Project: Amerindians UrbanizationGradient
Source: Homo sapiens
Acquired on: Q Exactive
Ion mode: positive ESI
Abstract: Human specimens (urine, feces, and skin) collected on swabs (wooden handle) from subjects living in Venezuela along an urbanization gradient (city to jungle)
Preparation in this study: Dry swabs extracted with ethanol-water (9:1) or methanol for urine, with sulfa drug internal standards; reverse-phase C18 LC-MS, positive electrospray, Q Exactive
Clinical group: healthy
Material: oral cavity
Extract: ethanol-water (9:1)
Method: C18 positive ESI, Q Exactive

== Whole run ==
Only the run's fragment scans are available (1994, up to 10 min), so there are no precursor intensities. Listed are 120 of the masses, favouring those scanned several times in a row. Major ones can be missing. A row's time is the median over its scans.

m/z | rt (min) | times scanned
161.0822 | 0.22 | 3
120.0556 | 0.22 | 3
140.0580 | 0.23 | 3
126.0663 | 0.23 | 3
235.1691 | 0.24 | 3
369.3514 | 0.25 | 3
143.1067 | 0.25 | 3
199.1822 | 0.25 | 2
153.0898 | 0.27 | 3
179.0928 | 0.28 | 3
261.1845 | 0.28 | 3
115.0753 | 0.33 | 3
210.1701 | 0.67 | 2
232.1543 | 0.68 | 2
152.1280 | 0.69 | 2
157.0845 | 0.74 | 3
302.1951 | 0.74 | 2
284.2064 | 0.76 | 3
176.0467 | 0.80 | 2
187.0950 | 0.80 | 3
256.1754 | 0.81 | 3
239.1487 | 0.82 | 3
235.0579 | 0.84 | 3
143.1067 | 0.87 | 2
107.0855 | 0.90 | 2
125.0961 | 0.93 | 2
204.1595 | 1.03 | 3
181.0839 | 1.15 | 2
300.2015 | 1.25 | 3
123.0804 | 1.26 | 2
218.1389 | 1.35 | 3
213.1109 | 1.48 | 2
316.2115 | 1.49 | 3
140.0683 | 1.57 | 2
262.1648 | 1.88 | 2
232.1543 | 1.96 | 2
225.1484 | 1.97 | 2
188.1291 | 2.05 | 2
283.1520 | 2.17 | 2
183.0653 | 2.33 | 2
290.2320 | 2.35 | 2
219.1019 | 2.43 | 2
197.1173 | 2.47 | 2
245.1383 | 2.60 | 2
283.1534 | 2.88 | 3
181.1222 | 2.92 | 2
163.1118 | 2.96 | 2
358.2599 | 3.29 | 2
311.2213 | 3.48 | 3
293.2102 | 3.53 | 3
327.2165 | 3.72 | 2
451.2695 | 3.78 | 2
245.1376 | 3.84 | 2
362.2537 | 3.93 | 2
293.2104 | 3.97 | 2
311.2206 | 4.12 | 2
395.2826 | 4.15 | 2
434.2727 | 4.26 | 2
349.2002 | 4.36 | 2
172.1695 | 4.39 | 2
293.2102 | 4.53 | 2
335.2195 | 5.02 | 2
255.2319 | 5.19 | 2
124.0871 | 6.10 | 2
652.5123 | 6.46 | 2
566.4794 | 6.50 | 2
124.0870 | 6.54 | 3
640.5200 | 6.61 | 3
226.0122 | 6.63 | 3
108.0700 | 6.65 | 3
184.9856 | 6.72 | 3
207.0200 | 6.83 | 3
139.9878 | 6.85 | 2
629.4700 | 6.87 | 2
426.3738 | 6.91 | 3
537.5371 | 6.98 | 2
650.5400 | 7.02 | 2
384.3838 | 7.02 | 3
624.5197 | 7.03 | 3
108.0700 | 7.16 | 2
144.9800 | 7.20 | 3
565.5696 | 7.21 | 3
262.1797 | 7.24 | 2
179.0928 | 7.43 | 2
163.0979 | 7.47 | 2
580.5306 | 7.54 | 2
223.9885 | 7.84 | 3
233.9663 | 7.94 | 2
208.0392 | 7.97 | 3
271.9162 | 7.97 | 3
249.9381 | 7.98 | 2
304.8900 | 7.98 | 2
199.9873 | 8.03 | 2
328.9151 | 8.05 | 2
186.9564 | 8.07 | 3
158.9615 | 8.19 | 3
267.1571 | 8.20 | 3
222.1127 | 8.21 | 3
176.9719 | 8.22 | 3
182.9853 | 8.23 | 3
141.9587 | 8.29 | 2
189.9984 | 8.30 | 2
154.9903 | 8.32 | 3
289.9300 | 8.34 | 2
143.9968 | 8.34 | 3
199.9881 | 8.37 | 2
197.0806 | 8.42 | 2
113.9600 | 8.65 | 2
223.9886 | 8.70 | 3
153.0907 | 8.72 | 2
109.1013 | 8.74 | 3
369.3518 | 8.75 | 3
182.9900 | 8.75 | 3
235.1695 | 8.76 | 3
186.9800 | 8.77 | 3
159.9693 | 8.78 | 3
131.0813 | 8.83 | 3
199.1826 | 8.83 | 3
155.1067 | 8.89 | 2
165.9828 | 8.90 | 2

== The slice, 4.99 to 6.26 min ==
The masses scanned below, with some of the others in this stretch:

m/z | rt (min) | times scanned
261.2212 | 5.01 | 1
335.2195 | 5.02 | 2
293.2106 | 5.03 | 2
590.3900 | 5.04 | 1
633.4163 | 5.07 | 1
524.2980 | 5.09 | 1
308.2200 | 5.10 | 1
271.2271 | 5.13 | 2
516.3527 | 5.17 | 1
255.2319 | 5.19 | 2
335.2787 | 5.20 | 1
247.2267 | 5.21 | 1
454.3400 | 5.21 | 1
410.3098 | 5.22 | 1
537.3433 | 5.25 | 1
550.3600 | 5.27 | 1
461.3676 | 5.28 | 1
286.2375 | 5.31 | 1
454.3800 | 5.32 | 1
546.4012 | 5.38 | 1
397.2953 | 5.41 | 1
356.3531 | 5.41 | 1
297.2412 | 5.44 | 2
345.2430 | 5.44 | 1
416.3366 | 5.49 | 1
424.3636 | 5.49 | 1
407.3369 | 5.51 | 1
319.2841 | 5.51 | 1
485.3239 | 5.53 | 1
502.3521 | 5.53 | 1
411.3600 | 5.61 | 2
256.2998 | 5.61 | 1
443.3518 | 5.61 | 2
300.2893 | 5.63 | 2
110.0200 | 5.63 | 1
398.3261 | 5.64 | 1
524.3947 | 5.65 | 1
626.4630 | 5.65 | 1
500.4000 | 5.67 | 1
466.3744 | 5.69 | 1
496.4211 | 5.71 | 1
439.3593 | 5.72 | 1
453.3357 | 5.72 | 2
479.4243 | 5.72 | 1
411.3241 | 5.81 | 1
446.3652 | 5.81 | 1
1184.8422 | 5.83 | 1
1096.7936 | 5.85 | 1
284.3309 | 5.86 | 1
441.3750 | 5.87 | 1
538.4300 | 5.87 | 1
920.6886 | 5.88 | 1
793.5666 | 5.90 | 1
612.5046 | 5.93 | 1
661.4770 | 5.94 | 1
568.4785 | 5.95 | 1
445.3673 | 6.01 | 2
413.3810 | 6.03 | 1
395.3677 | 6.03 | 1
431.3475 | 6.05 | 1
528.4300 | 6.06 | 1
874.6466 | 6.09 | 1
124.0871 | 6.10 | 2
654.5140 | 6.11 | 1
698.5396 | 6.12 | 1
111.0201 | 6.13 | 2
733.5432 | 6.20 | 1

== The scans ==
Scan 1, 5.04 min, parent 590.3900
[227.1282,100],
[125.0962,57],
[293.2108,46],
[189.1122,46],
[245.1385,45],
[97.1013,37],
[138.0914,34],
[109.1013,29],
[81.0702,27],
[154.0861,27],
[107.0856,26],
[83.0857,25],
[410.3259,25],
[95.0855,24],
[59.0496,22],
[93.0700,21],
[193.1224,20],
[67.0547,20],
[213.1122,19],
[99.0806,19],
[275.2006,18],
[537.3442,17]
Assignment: Tentative formulas, best first: C30H56NO10+ 0.75. Under C30H56NO10+: assigned ions: 537.3442 C30H49O8+, 410.3259 C24H44NO4+, 293.2108 C18H29O3+, 275.2006 C18H27O2+, 245.1385 C12H21O5+, 227.1282 C12H19O4+, 213.1122 C11H17O4+, 193.1224 C12H17O2+, 189.1122 C9H17O4+, 154.0861 C8H12NO2+, 125.0962 C8H13O+, 109.1013 C8H13+, 107.0856 C8H11+, 99.0806 C6H11O+, 97.1013 C7H13+, 95.0855 C7H11+, 93.0700 C7H9+, 83.0857 C6H11+, 81.0702 C6H9+, 67.0547 C5H7+, 59.0496 C3H7O+. Precursor loses C6H12O6 to 410.3259.

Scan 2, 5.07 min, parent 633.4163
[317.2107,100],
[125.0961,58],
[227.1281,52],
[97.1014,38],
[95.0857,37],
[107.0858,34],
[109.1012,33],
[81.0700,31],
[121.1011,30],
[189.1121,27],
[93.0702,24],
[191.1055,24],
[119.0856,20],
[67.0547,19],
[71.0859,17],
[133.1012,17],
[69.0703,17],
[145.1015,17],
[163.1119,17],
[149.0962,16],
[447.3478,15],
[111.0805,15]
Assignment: Possibly a dimer of the ion at 317.2107. Tentative formulas, best first: C40H57O6+ 0.53. Top candidate: [M+H]+ of C40H56O6. Under C40H57O6+: assigned ions: 447.3478 C28H47O4+, 317.2107 C20H29O3+, 227.1281 C12H19O4+, 189.1121 C9H17O4+, 163.1119 C11H15O+, 149.0962 C10H13O+, 145.1015 C11H13+, 125.0961 C8H13O+, 119.0856 C9H11+, 111.0805 C7H11O+, 109.1012 C8H13+, 107.0858 C8H11+, 97.1014 C7H13+, 95.0857 C7H11+, 93.0702 C7H9+, 81.0700 C6H9+, 71.0859 C5H11+, 69.0703 C5H9+, 67.0547 C5H7+.

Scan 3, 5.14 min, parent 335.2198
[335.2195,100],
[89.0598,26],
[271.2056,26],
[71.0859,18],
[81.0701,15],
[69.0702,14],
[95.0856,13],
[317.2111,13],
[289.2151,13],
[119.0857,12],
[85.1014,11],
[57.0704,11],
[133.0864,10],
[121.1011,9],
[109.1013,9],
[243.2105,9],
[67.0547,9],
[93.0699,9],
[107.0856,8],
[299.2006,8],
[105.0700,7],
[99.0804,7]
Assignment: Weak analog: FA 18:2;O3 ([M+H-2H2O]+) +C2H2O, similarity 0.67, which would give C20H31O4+. Precursor loses CH2O2 to 289.2151. Low-mass fragments fit 119.0857 C9H11+, 109.1013 C8H13+, 107.0856 C8H11+, 105.0700 C8H9+, 95.0856 C7H11+, 93.0699 C7H9+, 89.0598 C4H9O2+, 85.1014 C6H13+, 81.0701 C6H9+, 71.0859 C5H11+, 69.0702 C5H9+, 67.0547 C5H7+, 57.0704 C4H9+.

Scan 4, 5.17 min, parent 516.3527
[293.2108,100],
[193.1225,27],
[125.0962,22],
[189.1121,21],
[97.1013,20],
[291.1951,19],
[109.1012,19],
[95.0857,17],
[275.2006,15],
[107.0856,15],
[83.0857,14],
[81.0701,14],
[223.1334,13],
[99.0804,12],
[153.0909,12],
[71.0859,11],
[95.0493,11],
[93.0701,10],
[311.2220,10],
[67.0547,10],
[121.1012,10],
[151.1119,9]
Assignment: Tentative composition C27H50NO8+. Estimated probability 0.54.
Peak assignments:
m/z 67.0547 C5H7+
m/z 71.0859 C5H11+
m/z 81.0701 C6H9+
m/z 83.0857 C6H11+
m/z 93.0701 C7H9+
m/z 95.0493 C6H7O+
m/z 95.0857 C7H11+
m/z 97.1013 C7H13+
m/z 99.0804 C6H11O+
m/z 107.0856 C8H11+
m/z 109.1012 C8H13+
m/z 125.0962 C8H13O+
m/z 151.1119 C10H15O+
m/z 153.0909 C9H13O2+
m/z 189.1121 C9H17O4+
m/z 193.1225 C12H17O2+
m/z 223.1334 C13H19O3+
m/z 275.2006 C18H27O2+
m/z 293.2108 C18H29O3+
m/z 311.2220 C18H31O4+

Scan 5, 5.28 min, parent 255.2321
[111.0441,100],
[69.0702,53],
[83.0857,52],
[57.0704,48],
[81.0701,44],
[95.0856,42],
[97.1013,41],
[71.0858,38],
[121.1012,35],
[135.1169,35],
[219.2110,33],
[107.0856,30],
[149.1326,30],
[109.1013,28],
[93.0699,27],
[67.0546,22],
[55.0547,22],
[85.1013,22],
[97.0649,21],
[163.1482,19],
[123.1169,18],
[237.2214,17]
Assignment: Composition C16H31O2+; not identified further. Estimated probability 1.00.
Peak assignments:
m/z 55.0547 C4H7+
m/z 57.0704 C4H9+
m/z 67.0546 C5H7+
m/z 69.0702 C5H9+
m/z 71.0858 C5H11+
m/z 81.0701 C6H9+
m/z 83.0857 C6H11+
m/z 85.1013 C6H13+
m/z 93.0699 C7H9+
m/z 95.0856 C7H11+
m/z 97.0649 C6H9O+
m/z 97.1013 C7H13+
m/z 107.0856 C8H11+
m/z 109.1013 C8H13+
m/z 123.1169 C9H15+
m/z 135.1169 C10H15+
m/z 219.2110 C16H27+ (2 H2O lost)
m/z 237.2214 C16H29O+ (H2O lost)

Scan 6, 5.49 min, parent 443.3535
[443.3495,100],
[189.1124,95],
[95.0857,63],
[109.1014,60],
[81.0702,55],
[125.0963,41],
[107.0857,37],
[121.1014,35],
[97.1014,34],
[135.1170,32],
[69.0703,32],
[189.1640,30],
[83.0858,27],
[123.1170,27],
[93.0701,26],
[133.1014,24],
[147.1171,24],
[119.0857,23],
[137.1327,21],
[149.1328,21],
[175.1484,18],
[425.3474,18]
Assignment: Likely formula C29H46O3 ([M+H]+, ion C29H47O3+). Estimated probability 0.81.
Peak assignments:
m/z 69.0703 C5H9+
m/z 81.0702 C6H9+
m/z 83.0858 C6H11+
m/z 93.0701 C7H9+
m/z 95.0857 C7H11+
m/z 97.1014 C7H13+
m/z 107.0857 C8H11+
m/z 109.1014 C8H13+
m/z 119.0857 C9H11+
m/z 123.1170 C9H15+
m/z 125.0963 C8H13O+
m/z 135.1170 C10H15+
m/z 137.1327 C10H17+
m/z 147.1171 C11H15+
m/z 149.1328 C11H17+
m/z 175.1484 C13H19+
m/z 189.1640 C14H21+
m/z 443.3495 precursor
Chance of each structure for C29H46O3 [M+H]+:
0.08 C=C(C)C1CCC2(C)CCC3(C)C(CCC4C5(C)C(O)OC(=O)C(C)(C)C5CCC43C)C12
0.03 CC1(C)CCC23CCC4C5(C)CCC6C(C)(C)C(O)CCC6(C)C5CCC4(OC2=O)C3C1
0.89 something else

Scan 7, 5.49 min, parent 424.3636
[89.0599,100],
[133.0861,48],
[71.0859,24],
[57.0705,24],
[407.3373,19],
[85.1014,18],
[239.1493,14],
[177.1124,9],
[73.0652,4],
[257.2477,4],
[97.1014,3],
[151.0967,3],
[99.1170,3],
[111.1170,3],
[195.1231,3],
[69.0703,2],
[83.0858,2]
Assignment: Likely Laureth-5, CCCCCCCCCCCCOCCOCCOCCOCCOCCO or a close isomer (C22H46O6, [M+NH4]+). Estimated probability 0.80. Likely class: Organooxygen compounds.
Peak assignments:
m/z 57.0705 C4H9+
m/z 71.0859 C5H11+
m/z 73.0652 C4H9O+
m/z 85.1014 C6H13+
m/z 239.1493 C10H23O6+
m/z 407.3373 C22H47O6+ (NH3 lost)

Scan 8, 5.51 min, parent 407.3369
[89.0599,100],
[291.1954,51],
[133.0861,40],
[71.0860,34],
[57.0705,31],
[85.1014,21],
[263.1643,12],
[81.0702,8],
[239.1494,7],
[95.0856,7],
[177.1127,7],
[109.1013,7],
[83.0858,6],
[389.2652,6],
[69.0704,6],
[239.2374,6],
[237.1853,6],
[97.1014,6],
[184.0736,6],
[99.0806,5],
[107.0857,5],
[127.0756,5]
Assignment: Appears at about the same time as scan 7, and the two masses fit one molecule, C22H46O6, as [M+NH4]+ there and [M+H]+ here. So this ion is probably C22H47O6+.
Peak assignments:
m/z 57.0705 C4H9+
m/z 69.0704 C5H9+
m/z 71.0860 C5H11+
m/z 81.0702 C6H9+
m/z 83.0858 C6H11+
m/z 85.1014 C6H13+
m/z 95.0856 C7H11+
m/z 97.1014 C7H13+
m/z 99.0806 C6H11O+
m/z 107.0857 C8H11+
m/z 109.1013 C8H13+
m/z 127.0756 C7H11O2+
m/z 239.1494 C10H23O6+

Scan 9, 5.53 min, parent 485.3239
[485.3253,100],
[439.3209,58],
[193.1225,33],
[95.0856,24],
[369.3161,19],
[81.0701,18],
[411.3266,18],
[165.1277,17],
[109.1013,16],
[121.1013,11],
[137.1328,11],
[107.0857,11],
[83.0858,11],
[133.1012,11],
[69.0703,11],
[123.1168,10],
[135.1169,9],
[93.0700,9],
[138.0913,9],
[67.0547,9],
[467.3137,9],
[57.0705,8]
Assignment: Composition C30H45O5+; not identified further. Estimated probability 0.98.
Peak assignments:
m/z 57.0705 C4H9+
m/z 67.0547 C5H7+
m/z 69.0703 C5H9+
m/z 81.0701 C6H9+
m/z 83.0858 C6H11+
m/z 93.0700 C7H9+
m/z 95.0856 C7H11+
m/z 107.0857 C8H11+
m/z 109.1013 C8H13+
m/z 123.1168 C9H15+
m/z 135.1169 C10H15+
m/z 137.1328 C10H17+
m/z 165.1277 C11H17O+
m/z 193.1225 C12H17O2+
m/z 369.3161 C26H41O+
m/z 411.3266 C28H43O2+ (C2H2O3 lost)
m/z 439.3209 C29H43O3+ (CH2O2 lost)
m/z 467.3137 C30H43O4+ (H2O lost)
m/z 485.3253 precursor

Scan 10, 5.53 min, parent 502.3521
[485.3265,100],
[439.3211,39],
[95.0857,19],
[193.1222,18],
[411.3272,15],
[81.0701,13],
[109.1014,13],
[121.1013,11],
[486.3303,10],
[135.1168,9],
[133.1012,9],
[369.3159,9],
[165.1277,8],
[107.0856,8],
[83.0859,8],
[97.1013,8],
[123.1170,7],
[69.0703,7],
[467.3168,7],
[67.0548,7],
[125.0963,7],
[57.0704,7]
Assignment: Composition C30H48NO5+; not identified further. Another ion of the same compound would help confirm this. Estimated probability 0.94.
Peak assignments:
m/z 57.0704 C4H9+
m/z 67.0548 C5H7+
m/z 69.0703 C5H9+
m/z 81.0701 C6H9+
m/z 83.0859 C6H11+
m/z 95.0857 C7H11+
m/z 97.1013 C7H13+
m/z 107.0856 C8H11+
m/z 109.1014 C8H13+
m/z 123.1170 C9H15+
m/z 125.0963 C8H13O+
m/z 135.1168 C10H15+
m/z 165.1277 C11H17O+
m/z 193.1222 C12H17O2+
m/z 369.3159 C26H41O+
m/z 411.3272 C28H43O2+ (C2H5NO3 lost)
m/z 439.3211 C29H43O3+ (CH5NO2 lost)
m/z 467.3168 C30H43O4+ (H2O + NH3 lost)
m/z 485.3265 C30H45O5+ (NH3 lost)

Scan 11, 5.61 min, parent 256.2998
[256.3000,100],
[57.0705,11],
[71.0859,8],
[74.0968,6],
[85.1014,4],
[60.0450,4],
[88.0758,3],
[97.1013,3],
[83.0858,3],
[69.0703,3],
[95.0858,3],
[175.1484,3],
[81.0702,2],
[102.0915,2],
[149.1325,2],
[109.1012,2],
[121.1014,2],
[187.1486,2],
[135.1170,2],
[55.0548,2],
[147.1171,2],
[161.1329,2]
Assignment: Composition C17H38N+; not identified further. Estimated probability 0.95.
Peak assignments:
m/z 55.0548 C4H7+
m/z 57.0705 C4H9+
m/z 69.0703 C5H9+
m/z 71.0859 C5H11+
m/z 74.0968 C4H12N+
m/z 83.0858 C6H11+
m/z 85.1014 C6H13+
m/z 97.1013 C7H13+
m/z 256.3000 precursor

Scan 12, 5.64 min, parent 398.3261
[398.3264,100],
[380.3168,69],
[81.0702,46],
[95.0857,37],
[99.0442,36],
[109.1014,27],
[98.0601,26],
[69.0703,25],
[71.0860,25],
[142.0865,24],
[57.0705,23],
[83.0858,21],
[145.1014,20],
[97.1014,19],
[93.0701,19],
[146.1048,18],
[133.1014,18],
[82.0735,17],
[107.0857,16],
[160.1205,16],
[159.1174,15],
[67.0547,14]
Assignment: Tentative composition C23H44NO4+. Estimated probability 0.82.
Peak assignments:
m/z 57.0705 C4H9+
m/z 67.0547 C5H7+
m/z 69.0703 C5H9+
m/z 71.0860 C5H11+
m/z 81.0702 C6H9+
m/z 83.0858 C6H11+
m/z 93.0701 C7H9+
m/z 95.0857 C7H11+
m/z 97.1014 C7H13+
m/z 98.0601 C5H8NO+
m/z 99.0442 C5H7O2+
m/z 107.0857 C8H11+
m/z 109.1014 C8H13+
m/z 142.0865 C7H12NO2+
m/z 145.1014 C11H13+
m/z 159.1174 C12H15+
m/z 380.3168 C23H42NO3+ (H2O lost)
m/z 398.3264 precursor

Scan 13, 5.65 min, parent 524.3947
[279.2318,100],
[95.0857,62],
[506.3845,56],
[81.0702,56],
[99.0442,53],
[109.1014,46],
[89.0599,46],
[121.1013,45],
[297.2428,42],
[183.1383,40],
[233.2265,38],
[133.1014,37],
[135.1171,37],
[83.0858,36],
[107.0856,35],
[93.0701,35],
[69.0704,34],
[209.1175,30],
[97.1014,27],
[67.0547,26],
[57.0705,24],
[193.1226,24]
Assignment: Tentative composition C30H54NO6+. Another ion of the same compound would help confirm this. Estimated probability 0.66.
Peak assignments:
m/z 57.0705 C4H9+
m/z 67.0547 C5H7+
m/z 69.0704 C5H9+
m/z 81.0702 C6H9+
m/z 83.0858 C6H11+
m/z 93.0701 C7H9+
m/z 95.0857 C7H11+
m/z 97.1014 C7H13+
m/z 99.0442 C5H7O2+
m/z 107.0856 C8H11+
m/z 109.1014 C8H13+
m/z 135.1171 C10H15+
m/z 183.1383 C11H19O2+
m/z 193.1226 C12H17O2+
m/z 209.1175 C12H17O3+
m/z 233.2265 C17H29+
m/z 279.2318 C18H31O2+
m/z 297.2428 C18H33O3+
m/z 506.3845 C30H52NO5+ (H2O lost)

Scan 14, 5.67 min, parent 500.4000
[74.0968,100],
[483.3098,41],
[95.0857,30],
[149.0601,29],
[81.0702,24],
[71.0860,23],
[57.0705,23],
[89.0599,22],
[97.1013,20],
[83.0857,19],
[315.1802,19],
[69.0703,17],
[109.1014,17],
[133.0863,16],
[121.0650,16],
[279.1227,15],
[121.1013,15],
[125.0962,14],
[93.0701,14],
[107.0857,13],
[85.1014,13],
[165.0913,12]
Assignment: Low-mass fragments fit 125.0962 C8H13O+, 121.0650 C8H9O+, 109.1014 C8H13+, 107.0857 C8H11+, 97.1013 C7H13+, 95.0857 C7H11+, 93.0701 C7H9+, 89.0599 C4H9O2+, 85.1014 C6H13+, 83.0857 C6H11+, 81.0702 C6H9+, 74.0968 C4H12N+, 71.0860 C5H11+, 69.0703 C5H9+, 57.0705 C4H9+.

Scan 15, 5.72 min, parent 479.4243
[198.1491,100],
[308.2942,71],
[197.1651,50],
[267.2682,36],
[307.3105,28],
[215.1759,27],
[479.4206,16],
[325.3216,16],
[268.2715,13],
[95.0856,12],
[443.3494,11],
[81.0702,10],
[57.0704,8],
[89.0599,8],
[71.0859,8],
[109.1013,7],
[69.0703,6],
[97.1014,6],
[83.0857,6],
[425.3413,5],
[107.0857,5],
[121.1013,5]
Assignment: Likely formula C29H54N2O3 ([M+H]+, ion C29H55N2O3+). Estimated probability 0.90. Likely class: Fatty Acyls.
Peak assignments:
m/z 57.0704 C4H9+
m/z 69.0703 C5H9+
m/z 71.0859 C5H11+
m/z 81.0702 C6H9+
m/z 83.0857 C6H11+
m/z 95.0856 C7H11+
m/z 97.1014 C7H13+
m/z 107.0857 C8H11+
m/z 109.1013 C8H13+
m/z 197.1651 C11H21N2O+
m/z 198.1491 C11H20NO2+
m/z 215.1759 C11H23N2O2+
m/z 267.2682 C18H35O+
m/z 307.3105 C20H39N2+
m/z 308.2942 C20H38NO+
m/z 325.3216 C20H41N2O+
m/z 479.4206 precursor

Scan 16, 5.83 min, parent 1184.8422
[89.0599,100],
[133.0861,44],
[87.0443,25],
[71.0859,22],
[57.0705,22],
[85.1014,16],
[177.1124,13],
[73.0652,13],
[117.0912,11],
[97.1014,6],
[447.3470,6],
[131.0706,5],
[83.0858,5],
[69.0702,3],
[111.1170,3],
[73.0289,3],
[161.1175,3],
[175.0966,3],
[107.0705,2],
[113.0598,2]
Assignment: Likely formula C58H118O22 ([M+NH4]+, ion C58H122NO22+). Estimated probability 0.73.
Peak assignments:
m/z 57.0705 C4H9+
m/z 71.0859 C5H11+
m/z 73.0652 C4H9O+
m/z 83.0858 C6H11+
m/z 85.1014 C6H13+
m/z 87.0443 C4H7O2+
m/z 89.0599 C4H9O2+
m/z 97.1014 C7H13+
m/z 117.0912 C6H13O2+
m/z 131.0706 C6H11O3+
m/z 177.1124 C8H17O4+
m/z 447.3470 C28H47O4+
Chance of each structure for C58H118O22 [M+NH4]+:
0.21 CCCCCCCCCCCCCCCCOCCOCCOCCOCCOCCOCCOCCOCCOCCOCCOCCOCCOCCOCCOCCOCCOCCOCCOCCOCCOCCO
0.79 something else

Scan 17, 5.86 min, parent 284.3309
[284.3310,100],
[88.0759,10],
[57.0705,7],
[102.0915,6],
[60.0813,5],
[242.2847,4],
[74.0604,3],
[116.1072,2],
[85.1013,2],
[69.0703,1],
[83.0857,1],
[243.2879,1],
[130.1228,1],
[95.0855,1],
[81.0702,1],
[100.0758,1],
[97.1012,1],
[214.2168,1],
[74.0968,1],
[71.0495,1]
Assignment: Tentative composition C19H42N+.

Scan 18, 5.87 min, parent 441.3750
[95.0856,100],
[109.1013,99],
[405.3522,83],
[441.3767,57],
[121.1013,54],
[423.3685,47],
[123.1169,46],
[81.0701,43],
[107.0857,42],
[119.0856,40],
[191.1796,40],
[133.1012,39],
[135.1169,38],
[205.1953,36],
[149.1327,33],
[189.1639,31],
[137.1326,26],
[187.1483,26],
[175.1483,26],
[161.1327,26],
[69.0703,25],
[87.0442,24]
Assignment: Formula C30H48O2, ion [M+H]+. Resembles 22-Hydoxy-2-hopen-1-one (CC(C)(O)C1CCC2(C)C1CCC1(C)C2CCC2C3(C)C(=O)C=CC(C)(C)C3CCC21C) but not peak for peak; possibly an isomer.
Peak assignments:
m/z 69.0703 C5H9+
m/z 81.0701 C6H9+
m/z 95.0856 C7H11+
m/z 107.0857 C8H11+
m/z 109.1013 C8H13+
m/z 119.0856 C9H11+
m/z 123.1169 C9H15+
m/z 135.1169 C10H15+
m/z 137.1326 C10H17+
m/z 149.1327 C11H17+
m/z 161.1327 C12H17+
m/z 175.1483 C13H19+
m/z 187.1483 C14H19+
m/z 189.1639 C14H21+
m/z 191.1796 C14H23+
m/z 405.3522 C30H45+ (2 H2O lost)
m/z 441.3767 precursor

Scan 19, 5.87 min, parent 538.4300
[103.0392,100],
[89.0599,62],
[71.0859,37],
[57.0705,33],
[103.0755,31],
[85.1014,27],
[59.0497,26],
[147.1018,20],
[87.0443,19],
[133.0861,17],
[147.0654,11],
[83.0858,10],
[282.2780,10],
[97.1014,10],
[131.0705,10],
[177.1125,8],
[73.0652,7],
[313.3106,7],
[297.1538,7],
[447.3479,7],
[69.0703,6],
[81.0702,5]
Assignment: Likely formula C28H56O8 ([M+NH4]+, ion C28H60NO8+). Estimated probability 0.95.
Peak assignments:
m/z 57.0705 C4H9+
m/z 59.0497 C3H7O+
m/z 69.0703 C5H9+
m/z 71.0859 C5H11+
m/z 73.0652 C4H9O+
m/z 81.0702 C6H9+
m/z 83.0858 C6H11+
m/z 85.1014 C6H13+
m/z 87.0443 C4H7O2+
m/z 97.1014 C7H13+
m/z 103.0392 C4H7O3+
m/z 103.0755 C5H11O2+
m/z 131.0705 C6H11O3+
m/z 147.0654 C6H11O4+
m/z 147.1018 C7H15O3+
m/z 282.2780 C18H36NO+
m/z 297.1538 C12H25O8+
m/z 313.3106 C20H41O2+

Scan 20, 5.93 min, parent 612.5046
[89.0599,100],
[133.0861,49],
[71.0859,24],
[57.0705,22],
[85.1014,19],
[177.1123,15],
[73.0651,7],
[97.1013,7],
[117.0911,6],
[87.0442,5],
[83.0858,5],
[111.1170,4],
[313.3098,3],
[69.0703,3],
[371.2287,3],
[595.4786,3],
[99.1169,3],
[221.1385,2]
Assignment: Likely formula C32H66O9 ([M+NH4]+, ion C32H70NO9+). Estimated probability 0.96. Likely class: Organooxygen compounds.
Peak assignments:
m/z 57.0705 C4H9+
m/z 71.0859 C5H11+
m/z 73.0651 C4H9O+
m/z 83.0858 C6H11+
m/z 85.1014 C6H13+
m/z 87.0442 C4H7O2+
m/z 97.1013 C7H13+
m/z 117.0911 C6H13O2+
Chance of each structure for C32H66O9 [M+NH4]+:
0.60 CCCCCCCCCCCCOCCOCCOCCOCCOCCOCCOCCOCCOCCCC
0.04 CCCCCCCCCCCCCCCCOCCOCCOCCOCCOCCOCCOCCOCCO
0.36 something else

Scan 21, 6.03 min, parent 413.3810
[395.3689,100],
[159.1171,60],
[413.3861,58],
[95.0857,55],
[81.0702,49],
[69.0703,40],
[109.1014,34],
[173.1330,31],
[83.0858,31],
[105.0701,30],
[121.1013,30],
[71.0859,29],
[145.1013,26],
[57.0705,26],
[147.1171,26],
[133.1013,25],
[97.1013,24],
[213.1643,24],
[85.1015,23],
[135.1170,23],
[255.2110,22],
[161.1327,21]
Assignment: Tentative formulas, best first: C26H53OS+ 0.12. Low-mass fragments fit 173.1330 C13H17+, 161.1327 C12H17+, 159.1171 C12H15+, 147.1171 C11H15+, 145.1013 C11H13+, 135.1170 C10H15+, 109.1014 C8H13+, 105.0701 C8H9+, 97.1013 C7H13+, 95.0857 C7H11+, 85.1015 C6H13+, 83.0858 C6H11+, 81.0702 C6H9+, 71.0859 C5H11+, 69.0703 C5H9+, 57.0705 C4H9+.

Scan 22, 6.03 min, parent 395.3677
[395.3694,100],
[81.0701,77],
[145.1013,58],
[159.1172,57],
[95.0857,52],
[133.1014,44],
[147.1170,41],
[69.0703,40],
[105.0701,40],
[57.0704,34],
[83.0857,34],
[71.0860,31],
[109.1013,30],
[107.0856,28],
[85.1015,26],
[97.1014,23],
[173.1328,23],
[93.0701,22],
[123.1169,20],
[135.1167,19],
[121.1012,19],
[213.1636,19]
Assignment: Likely formula C29H50O2 ([M+H-2H2O]+, ion C29H47+). Estimated probability 0.86. Likely class: Steroids and steroid derivatives.
Peak assignments:
m/z 57.0704 C4H9+
m/z 69.0703 C5H9+
m/z 71.0860 C5H11+
m/z 81.0701 C6H9+
m/z 83.0857 C6H11+
m/z 85.1015 C6H13+
m/z 93.0701 C7H9+
m/z 95.0857 C7H11+
m/z 97.1014 C7H13+
m/z 105.0701 C8H9+
m/z 107.0856 C8H11+
m/z 109.1013 C8H13+
m/z 123.1169 C9H15+
m/z 135.1167 C10H15+
m/z 145.1013 C11H13+
m/z 147.1170 C11H15+
m/z 159.1172 C12H15+
m/z 173.1328 C13H17+
m/z 213.1636 C16H21+
m/z 395.3694 precursor

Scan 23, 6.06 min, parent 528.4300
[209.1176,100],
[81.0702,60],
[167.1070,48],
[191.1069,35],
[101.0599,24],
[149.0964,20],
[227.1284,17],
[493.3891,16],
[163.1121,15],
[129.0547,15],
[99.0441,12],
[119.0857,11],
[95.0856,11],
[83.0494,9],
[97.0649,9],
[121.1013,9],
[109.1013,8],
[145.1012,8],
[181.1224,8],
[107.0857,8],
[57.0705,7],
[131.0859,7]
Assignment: Low-mass fragments fit 163.1121 C11H15O+, 149.0964 C10H13O+, 145.1012 C11H13+, 131.0859 C10H11+, 119.0857 C9H11+, 109.1013 C8H13+, 107.0857 C8H11+, 101.0599 C5H9O2+, 97.0649 C6H9O+, 95.0856 C7H11+, 83.0494 C5H7O+, 81.0702 C6H9+, 57.0705 C4H9+.

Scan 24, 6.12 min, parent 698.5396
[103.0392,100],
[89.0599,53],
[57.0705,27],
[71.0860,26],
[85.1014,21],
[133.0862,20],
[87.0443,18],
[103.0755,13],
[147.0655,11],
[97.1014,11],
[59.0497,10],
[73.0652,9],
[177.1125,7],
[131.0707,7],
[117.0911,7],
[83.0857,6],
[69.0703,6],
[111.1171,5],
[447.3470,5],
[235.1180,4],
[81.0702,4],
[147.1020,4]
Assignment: Likely formula C36H72O11 ([M+NH4]+, ion C36H76NO11+). Estimated probability 0.97.
Peak assignments:
m/z 57.0705 C4H9+
m/z 59.0497 C3H7O+
m/z 69.0703 C5H9+
m/z 71.0860 C5H11+
m/z 73.0652 C4H9O+
m/z 83.0857 C6H11+
m/z 85.1014 C6H13+
m/z 87.0443 C4H7O2+
m/z 89.0599 C4H9O2+
m/z 97.1014 C7H13+
m/z 103.0392 C4H7O3+
m/z 103.0755 C5H11O2+
m/z 111.1171 C8H15+
m/z 117.0911 C6H13O2+
m/z 131.0707 C6H11O3+
m/z 147.0655 C6H11O4+
m/z 177.1125 C8H17O4+
m/z 235.1180 C10H19O6+
Chance of each structure for C36H72O11 [M+NH4]+:
0.49 CCCCCCCCCCCCCCCCCCOCCOCCOCCOCCOCCOCCOCCOCCOCC(=O)O
0.51 something else

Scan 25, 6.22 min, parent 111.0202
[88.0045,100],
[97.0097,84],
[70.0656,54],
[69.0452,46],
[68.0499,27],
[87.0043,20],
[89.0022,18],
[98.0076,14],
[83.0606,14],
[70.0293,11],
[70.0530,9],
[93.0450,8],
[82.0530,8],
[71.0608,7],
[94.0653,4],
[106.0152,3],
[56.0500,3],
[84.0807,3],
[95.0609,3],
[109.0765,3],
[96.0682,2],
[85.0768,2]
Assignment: Unknown.

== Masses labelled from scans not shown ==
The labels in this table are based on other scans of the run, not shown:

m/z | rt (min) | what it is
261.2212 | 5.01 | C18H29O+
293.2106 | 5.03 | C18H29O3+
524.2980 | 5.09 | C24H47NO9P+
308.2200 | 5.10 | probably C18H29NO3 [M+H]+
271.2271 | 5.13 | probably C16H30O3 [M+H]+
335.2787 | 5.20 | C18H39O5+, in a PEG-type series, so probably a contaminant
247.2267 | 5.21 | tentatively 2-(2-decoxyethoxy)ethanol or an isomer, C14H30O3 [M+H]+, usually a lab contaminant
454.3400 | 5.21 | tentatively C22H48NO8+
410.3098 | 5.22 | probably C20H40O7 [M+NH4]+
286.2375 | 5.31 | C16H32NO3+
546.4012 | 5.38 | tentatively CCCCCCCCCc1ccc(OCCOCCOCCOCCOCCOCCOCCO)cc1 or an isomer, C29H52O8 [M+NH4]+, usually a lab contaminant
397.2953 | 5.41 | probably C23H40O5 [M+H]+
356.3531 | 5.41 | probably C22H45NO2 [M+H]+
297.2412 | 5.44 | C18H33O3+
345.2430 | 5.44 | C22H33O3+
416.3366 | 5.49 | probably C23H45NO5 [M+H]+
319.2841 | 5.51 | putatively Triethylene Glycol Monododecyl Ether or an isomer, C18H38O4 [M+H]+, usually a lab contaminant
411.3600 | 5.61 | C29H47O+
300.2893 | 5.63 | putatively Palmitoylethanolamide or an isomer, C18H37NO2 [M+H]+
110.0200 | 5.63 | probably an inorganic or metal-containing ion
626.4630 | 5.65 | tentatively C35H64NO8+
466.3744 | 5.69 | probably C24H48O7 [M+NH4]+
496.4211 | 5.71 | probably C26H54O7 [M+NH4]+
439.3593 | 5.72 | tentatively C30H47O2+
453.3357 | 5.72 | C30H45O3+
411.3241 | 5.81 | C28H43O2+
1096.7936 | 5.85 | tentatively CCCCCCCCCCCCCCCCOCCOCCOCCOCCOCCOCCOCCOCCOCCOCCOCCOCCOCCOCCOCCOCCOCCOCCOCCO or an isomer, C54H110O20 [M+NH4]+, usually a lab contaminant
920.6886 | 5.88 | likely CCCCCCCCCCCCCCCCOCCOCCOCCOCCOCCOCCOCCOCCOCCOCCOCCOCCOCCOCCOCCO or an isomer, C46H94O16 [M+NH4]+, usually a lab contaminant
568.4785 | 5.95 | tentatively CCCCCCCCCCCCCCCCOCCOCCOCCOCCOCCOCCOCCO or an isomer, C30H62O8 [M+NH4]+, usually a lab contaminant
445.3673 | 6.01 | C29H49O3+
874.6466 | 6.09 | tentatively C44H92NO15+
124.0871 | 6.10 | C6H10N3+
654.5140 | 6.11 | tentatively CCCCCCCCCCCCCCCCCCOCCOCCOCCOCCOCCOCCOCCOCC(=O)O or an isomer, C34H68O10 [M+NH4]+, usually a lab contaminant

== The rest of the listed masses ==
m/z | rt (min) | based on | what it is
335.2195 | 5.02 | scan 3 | unknown
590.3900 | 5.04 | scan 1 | unknown
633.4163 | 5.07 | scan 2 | unknown
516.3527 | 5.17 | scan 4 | tentatively C27H50NO8+
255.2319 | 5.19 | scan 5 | C16H31O2+
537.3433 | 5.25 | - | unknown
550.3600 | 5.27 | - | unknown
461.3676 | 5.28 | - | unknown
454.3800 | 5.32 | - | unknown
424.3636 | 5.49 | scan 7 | likely Laureth-5 or an isomer, C22H46O6 [M+NH4]+, usually a lab contaminant
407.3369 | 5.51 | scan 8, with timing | probably [M+H]+ of the molecule that gives 424.3636 (likely Laureth-5 or an isomer), usually a lab contaminant
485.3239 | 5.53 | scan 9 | C30H45O5+
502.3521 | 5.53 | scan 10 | probably C30H48NO5+
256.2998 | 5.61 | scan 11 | C17H38N+
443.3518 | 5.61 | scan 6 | probably C29H46O3 [M+H]+
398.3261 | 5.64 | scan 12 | tentatively C23H44NO4+
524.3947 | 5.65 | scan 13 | tentatively C30H54NO6+
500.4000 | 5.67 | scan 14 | unknown
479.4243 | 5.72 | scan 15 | probably C29H54N2O3 [M+H]+
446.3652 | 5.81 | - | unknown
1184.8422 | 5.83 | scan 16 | probably C58H118O22 [M+NH4]+
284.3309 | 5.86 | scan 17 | tentatively C19H42N+
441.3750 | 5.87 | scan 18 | tentatively 22-Hydoxy-2-hopen-1-one or an isomer, C30H48O2 [M+H]+
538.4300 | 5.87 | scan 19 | probably C28H56O8 [M+NH4]+
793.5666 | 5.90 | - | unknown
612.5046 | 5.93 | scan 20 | probably C32H66O9 [M+NH4]+, in a PEG-type series, so probably a contaminant
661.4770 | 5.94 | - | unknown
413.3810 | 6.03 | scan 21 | unknown
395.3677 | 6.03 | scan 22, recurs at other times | probably C29H50O2 [M+H-2H2O]+ (perhaps background, or a peak's tail)
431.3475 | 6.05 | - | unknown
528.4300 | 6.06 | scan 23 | unknown
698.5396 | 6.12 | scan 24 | probably C36H72O11 [M+NH4]+
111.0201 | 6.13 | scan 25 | unknown
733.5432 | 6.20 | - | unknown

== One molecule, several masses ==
- At 5.49 min, 2 masses probably come from one molecule, likely Laureth-5 or an isomer (C22H46O6), usually a lab contaminant: 424.3636 [M+NH4]+ and 407.3369 [M+H]+.